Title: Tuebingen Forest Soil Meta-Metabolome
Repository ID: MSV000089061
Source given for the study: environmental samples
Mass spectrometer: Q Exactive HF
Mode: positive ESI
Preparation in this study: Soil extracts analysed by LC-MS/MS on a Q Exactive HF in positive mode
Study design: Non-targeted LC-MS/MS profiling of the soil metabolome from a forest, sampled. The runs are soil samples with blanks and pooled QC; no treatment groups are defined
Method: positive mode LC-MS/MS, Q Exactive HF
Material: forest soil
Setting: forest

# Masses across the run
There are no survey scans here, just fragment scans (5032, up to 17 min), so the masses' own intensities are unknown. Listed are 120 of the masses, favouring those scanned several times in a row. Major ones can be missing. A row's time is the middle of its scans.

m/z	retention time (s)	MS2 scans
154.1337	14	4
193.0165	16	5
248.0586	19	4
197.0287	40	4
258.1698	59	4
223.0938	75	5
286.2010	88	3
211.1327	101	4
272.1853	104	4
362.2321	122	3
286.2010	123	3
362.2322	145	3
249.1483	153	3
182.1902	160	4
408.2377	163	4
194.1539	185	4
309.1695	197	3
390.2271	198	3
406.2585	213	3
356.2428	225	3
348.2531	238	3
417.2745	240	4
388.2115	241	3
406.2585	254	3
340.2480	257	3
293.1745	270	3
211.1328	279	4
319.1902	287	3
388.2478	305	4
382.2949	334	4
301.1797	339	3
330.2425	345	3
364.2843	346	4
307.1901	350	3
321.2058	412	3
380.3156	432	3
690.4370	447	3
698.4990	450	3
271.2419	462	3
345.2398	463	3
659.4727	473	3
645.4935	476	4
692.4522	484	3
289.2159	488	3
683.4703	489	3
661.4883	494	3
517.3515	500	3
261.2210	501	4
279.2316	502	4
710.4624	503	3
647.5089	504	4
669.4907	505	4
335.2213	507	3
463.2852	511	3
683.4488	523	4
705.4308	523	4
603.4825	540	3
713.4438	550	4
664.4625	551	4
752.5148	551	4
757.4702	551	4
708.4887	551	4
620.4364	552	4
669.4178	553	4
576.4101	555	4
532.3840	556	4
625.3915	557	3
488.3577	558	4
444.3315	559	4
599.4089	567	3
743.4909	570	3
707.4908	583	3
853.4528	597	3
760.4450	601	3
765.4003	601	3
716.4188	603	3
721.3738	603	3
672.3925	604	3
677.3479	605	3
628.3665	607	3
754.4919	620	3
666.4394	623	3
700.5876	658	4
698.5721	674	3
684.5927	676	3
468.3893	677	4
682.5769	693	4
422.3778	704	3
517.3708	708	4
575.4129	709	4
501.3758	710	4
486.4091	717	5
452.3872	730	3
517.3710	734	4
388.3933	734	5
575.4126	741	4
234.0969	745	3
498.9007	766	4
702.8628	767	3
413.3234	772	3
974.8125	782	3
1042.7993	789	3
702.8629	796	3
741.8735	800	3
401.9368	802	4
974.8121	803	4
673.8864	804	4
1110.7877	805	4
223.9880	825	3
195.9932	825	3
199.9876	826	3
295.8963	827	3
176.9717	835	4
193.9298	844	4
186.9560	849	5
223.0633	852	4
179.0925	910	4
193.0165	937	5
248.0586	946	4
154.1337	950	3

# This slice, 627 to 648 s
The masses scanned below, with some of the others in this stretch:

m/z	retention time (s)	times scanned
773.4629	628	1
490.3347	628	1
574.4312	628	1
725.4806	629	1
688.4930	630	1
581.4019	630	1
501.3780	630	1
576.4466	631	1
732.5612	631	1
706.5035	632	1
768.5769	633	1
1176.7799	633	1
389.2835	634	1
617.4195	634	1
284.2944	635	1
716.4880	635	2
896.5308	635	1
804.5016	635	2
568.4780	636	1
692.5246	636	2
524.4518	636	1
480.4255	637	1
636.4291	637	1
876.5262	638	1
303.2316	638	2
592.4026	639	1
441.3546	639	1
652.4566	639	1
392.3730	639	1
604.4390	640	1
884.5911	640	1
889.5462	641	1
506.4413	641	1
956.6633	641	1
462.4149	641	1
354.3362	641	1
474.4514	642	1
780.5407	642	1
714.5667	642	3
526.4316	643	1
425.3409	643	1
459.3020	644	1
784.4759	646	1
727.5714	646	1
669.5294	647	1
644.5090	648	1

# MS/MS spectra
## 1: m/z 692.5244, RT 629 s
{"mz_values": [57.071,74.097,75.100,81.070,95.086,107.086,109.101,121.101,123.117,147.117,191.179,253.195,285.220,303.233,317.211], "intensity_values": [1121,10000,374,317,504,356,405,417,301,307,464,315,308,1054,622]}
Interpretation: Best ion formula, uncertain: C44H70NO5+. (p = 0.67).
Assigned peaks: 317.211 C20H29O3+; 303.233 C20H31O2+; 191.179 C14H23+; 109.101 C8H13+; 95.086 C7H11+; 57.071 C4H9+

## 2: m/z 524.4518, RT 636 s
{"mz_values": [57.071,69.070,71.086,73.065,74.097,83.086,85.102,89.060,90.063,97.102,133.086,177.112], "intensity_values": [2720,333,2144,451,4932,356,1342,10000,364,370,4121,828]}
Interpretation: The ion is C28H62NO7+. (p = 0.99).
Assigned peaks: 85.102 C6H13+; 73.065 C4H9O+; 71.086 C5H11+; 57.071 C4H9+

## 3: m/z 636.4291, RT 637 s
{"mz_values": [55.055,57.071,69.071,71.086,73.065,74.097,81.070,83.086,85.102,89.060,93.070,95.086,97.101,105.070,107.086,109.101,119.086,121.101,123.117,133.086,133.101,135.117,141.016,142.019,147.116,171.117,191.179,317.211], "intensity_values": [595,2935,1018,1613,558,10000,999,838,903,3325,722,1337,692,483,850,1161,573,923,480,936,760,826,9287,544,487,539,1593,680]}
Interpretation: Low-mass fragments fit 119.086 C9H11+, 109.101 C8H13+, 107.086 C8H11+, 97.101 C7H13+, 95.086 C7H11+, 93.070 C7H9+, 89.060 C4H9O2+, 83.086 C6H11+, 81.070 C6H9+, 74.097 C4H12N+, 73.065 C4H9O+, 71.086 C5H11+. Often a marker: 89.060 (polyethylene glycol unit); isomers are possible.

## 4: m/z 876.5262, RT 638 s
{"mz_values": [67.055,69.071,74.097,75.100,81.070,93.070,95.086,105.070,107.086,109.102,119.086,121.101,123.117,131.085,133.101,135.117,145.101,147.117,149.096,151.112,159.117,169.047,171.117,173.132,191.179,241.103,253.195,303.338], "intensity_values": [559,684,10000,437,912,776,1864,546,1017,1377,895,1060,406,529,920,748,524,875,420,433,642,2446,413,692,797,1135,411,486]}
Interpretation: Low-mass fragments fit 119.086 C9H11+, 109.102 C8H13+, 107.086 C8H11+, 105.070 C8H9+, 95.086 C7H11+, 93.070 C7H9+, 81.070 C6H9+, 74.097 C4H12N+, 67.055 C5H7+.

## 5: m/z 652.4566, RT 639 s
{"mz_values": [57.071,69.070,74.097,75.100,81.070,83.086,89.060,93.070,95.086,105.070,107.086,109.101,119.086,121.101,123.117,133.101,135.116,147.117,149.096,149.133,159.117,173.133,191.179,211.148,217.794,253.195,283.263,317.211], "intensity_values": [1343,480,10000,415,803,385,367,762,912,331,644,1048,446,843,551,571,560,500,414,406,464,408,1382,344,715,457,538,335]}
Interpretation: The ion is C40H62NO6+. (p = 0.99).
Assigned peaks: 283.263 C18H35O2+; 253.195 C19H25+; 191.179 C14H23+; 149.133 C11H17+; 119.086 C9H11+; 109.101 C8H13+; 107.086 C8H11+; 95.086 C7H11+; 93.070 C7H9+; 81.070 C6H9+; 69.070 C5H9+; 57.071 C4H9+

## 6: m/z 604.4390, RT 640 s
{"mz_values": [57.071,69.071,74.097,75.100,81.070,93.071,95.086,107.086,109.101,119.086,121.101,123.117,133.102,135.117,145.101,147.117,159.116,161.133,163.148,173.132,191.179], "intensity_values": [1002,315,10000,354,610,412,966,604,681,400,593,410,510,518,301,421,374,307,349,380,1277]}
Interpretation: Low-mass fragments fit 109.101 C8H13+, 107.086 C8H11+, 95.086 C7H11+, 81.070 C6H9+, 74.097 C4H12N+.

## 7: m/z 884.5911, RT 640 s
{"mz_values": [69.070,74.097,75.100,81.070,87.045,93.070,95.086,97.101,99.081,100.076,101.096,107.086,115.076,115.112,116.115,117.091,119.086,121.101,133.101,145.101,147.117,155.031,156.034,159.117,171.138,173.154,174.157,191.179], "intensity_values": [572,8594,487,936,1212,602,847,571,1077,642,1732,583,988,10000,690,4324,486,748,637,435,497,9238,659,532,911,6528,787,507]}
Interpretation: Low-mass fragments fit 173.154 C10H21O2+, 117.091 C6H13O2+, 115.112 C7H15O+, 115.076 C6H11O2+, 107.086 C8H11+, 101.096 C6H13O+, 100.076 C5H10NO+, 99.081 C6H11O+, 97.101 C7H13+, 95.086 C7H11+, 93.070 C7H9+, 87.045 C4H7O2+, 81.070 C6H9+, 74.097 C4H12N+.

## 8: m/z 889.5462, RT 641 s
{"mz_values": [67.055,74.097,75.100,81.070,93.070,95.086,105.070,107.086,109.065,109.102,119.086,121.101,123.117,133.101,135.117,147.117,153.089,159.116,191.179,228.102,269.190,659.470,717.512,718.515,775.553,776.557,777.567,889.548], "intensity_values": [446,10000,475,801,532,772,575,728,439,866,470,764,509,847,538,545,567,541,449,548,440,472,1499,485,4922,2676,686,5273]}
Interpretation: Low-mass fragments fit 109.102 C8H13+, 107.086 C8H11+, 105.070 C8H9+, 95.086 C7H11+, 93.070 C7H9+, 81.070 C6H9+, 74.097 C4H12N+.

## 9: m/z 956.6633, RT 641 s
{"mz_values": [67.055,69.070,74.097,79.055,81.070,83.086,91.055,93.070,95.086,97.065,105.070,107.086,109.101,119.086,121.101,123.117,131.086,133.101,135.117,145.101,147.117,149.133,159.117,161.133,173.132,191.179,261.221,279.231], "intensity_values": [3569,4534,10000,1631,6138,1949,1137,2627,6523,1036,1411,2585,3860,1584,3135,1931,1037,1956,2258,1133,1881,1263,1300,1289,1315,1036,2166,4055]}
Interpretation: Low-mass fragments fit 161.133 C12H17+, 149.133 C11H17+, 119.086 C9H11+, 109.101 C8H13+, 107.086 C8H11+, 105.070 C8H9+, 97.065 C6H9O+, 95.086 C7H11+, 93.070 C7H9+, 91.055 C7H7+, 83.086 C6H11+, 81.070 C6H9+, 79.055 C6H7+, 74.097 C4H12N+, 69.070 C5H9+, 67.055 C5H7+.

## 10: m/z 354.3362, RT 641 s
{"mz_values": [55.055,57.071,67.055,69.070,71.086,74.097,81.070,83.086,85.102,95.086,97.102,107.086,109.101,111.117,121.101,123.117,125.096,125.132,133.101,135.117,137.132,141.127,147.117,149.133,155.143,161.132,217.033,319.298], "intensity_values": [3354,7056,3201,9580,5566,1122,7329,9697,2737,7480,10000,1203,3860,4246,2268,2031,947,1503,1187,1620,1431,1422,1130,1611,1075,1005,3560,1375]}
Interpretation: The ion is C22H44NO2+. (p = 1.00).
Assigned peaks: 161.132 C12H17+; 155.143 C10H19O+; 149.133 C11H17+; 141.127 C9H17O+; 137.132 C10H17+; 125.132 C9H17+; 125.096 C8H13O+; 111.117 C8H15+; 109.101 C8H13+; 107.086 C8H11+; 97.102 C7H13+; 95.086 C7H11+; 85.102 C6H13+; 83.086 C6H11+; 81.070 C6H9+; 74.097 C4H12N+; 71.086 C5H11+; 69.070 C5H9+; 67.055 C5H7+; 57.071 C4H9+; 55.055 C4H7+

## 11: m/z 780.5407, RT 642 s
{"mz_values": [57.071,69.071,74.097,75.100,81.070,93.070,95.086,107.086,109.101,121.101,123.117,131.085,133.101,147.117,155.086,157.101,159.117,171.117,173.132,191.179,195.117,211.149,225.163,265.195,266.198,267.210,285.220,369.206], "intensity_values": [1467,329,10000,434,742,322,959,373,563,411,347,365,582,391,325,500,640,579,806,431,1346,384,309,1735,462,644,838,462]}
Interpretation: Low-mass fragments fit 109.101 C8H13+, 95.086 C7H11+.

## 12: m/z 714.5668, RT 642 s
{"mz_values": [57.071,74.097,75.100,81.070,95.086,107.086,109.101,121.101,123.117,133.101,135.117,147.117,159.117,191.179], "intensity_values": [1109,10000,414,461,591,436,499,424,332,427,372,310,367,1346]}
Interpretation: Best ion formula, uncertain: C44H76NO6+. (p = 0.60).
Assigned peaks: 191.179 C14H23+; 109.101 C8H13+; 107.086 C8H11+; 95.086 C7H11+; 81.070 C6H9+; 57.071 C4H9+

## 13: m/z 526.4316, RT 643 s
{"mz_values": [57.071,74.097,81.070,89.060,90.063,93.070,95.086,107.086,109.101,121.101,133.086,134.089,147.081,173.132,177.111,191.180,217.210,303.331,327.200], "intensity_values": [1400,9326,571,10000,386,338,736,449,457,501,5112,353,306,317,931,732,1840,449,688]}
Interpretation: Best ion formula, uncertain: C27H60NO8+. (p = 0.62).
Assigned peaks: 191.180 C14H23+; 109.101 C8H13+; 107.086 C8H11+; 95.086 C7H11+; 81.070 C6H9+; 57.071 C4H9+

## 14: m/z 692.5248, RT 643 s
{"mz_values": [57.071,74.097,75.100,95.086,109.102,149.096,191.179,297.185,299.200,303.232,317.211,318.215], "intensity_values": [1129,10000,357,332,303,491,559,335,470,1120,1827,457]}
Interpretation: Best ion formula, uncertain: C44H70NO5+. (p = 0.67).
Assigned peaks: 317.211 C20H29O3+; 303.232 C20H31O2+; 191.179 C14H23+; 57.071 C4H9+

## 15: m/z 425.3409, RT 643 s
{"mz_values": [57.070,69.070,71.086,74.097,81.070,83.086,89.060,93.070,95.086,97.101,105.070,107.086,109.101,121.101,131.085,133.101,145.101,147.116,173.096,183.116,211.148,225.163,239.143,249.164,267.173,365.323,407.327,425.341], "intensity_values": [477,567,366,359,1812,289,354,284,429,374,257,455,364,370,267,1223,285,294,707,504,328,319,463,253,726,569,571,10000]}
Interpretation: The ion is C29H45O2+. (p = 1.00). Likely class: Steroids and steroid derivatives.
Assigned peaks: 425.341 precursor; 239.143 C17H19O+; 225.163 C17H21+; 211.148 C16H19+; 183.116 C14H15+; 173.096 C12H13O+; 109.101 C8H13+; 107.086 C8H11+; 105.070 C8H9+; 97.101 C7H13+; 95.086 C7H11+; 93.070 C7H9+; 83.086 C6H11+; 81.070 C6H9+; 71.086 C5H11+; 69.070 C5H9+; 57.070 C4H9+

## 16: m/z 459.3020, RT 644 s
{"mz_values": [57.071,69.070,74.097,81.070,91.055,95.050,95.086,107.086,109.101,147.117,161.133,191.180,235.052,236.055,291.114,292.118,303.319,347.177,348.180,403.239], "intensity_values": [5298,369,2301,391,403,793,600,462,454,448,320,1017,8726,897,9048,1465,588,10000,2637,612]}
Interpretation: Likely formula C28H43O3P ([M+H]+, ion C28H44O3P+). (p = 0.90). Likely class: Benzene and substituted derivatives.
Assigned peaks: 403.239 C24H36O3P+ (C4H8 lost); 347.177 C20H28O3P+; 291.114 C16H20O3P+; 235.052 C12H12O3P+; 191.180 C14H23+; 109.101 C8H13+; 107.086 C8H11+; 95.086 C7H11+; 91.055 C7H7+; 57.071 C4H9+
Candidates for C28H43O3P [M+H]+, with the chance of each: bis(2,4-ditert-butylphenyl) hydrogen phosphite, CC(C)(C)c1ccc(OP(O)Oc2ccc(C(C)(C)C)cc2C(C)(C)C)c(C(C)(C)C)c1: 0.15; bis(3,4-ditert-butylphenyl) hydrogen phosphite, CC(C)(C)c1ccc(OP(O)Oc2ccc(C(C)(C)C)c(C(C)(C)C)c2)cc1C(C)(C)C: 0.03; something else: 0.82

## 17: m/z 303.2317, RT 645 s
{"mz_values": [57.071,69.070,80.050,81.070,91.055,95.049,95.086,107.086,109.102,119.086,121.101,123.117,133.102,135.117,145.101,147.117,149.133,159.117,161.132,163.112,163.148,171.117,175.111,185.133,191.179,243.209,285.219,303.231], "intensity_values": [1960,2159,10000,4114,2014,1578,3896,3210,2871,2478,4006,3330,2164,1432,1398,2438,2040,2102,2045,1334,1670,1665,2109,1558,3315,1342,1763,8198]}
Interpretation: The ion is C20H31O2+. (p = 1.00).
Assigned peaks: 303.231 precursor; 191.179 C14H23+; 185.133 C14H17+; 175.111 C12H15O+; 163.148 C12H19+; 163.112 C11H15O+; 149.133 C11H17+; 119.086 C9H11+; 109.102 C8H13+; 107.086 C8H11+; 95.086 C7H11+; 95.049 C6H7O+; 91.055 C7H7+; 81.070 C6H9+; 69.070 C5H9+; 57.071 C4H9+

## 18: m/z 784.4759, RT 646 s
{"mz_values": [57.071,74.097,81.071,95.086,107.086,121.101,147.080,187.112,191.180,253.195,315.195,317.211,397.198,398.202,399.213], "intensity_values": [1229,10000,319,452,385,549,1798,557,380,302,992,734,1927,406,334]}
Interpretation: Low-mass fragments fit 74.097 C4H12N+.

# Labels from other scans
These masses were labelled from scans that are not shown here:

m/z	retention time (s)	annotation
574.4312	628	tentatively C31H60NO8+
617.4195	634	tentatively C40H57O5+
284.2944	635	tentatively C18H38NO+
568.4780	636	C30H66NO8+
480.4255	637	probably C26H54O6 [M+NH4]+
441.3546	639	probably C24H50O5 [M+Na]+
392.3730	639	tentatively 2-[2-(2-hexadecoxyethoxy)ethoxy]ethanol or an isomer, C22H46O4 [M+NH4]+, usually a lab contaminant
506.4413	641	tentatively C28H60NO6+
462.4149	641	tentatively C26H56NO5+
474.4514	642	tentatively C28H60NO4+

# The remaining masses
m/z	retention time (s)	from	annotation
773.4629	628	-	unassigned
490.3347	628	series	probably a PEG-type polymer or detergent, one of a series with steps of C2H4O
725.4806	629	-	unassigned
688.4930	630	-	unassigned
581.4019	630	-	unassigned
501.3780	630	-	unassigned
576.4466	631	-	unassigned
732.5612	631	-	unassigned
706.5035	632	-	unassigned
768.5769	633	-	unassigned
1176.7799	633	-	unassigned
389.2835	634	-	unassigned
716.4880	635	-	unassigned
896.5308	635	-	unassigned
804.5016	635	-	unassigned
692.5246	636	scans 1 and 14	tentatively C44H70NO5+
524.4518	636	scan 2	C28H62NO7+
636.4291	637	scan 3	unassigned
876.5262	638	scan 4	unassigned
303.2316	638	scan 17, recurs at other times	C20H31O2+ (perhaps background, or a peak's tail)
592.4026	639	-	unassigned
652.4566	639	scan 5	C40H62NO6+
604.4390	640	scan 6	unassigned
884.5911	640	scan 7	unassigned
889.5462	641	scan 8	unassigned
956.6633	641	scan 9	unassigned
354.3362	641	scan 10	C22H44NO2+
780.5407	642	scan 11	unassigned
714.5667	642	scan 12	tentatively C44H76NO6+
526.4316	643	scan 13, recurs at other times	tentatively C27H60NO8+ (perhaps background, or a peak's tail)
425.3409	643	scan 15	C29H45O2+
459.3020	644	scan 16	probably C28H43O3P [M+H]+
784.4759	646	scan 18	unassigned
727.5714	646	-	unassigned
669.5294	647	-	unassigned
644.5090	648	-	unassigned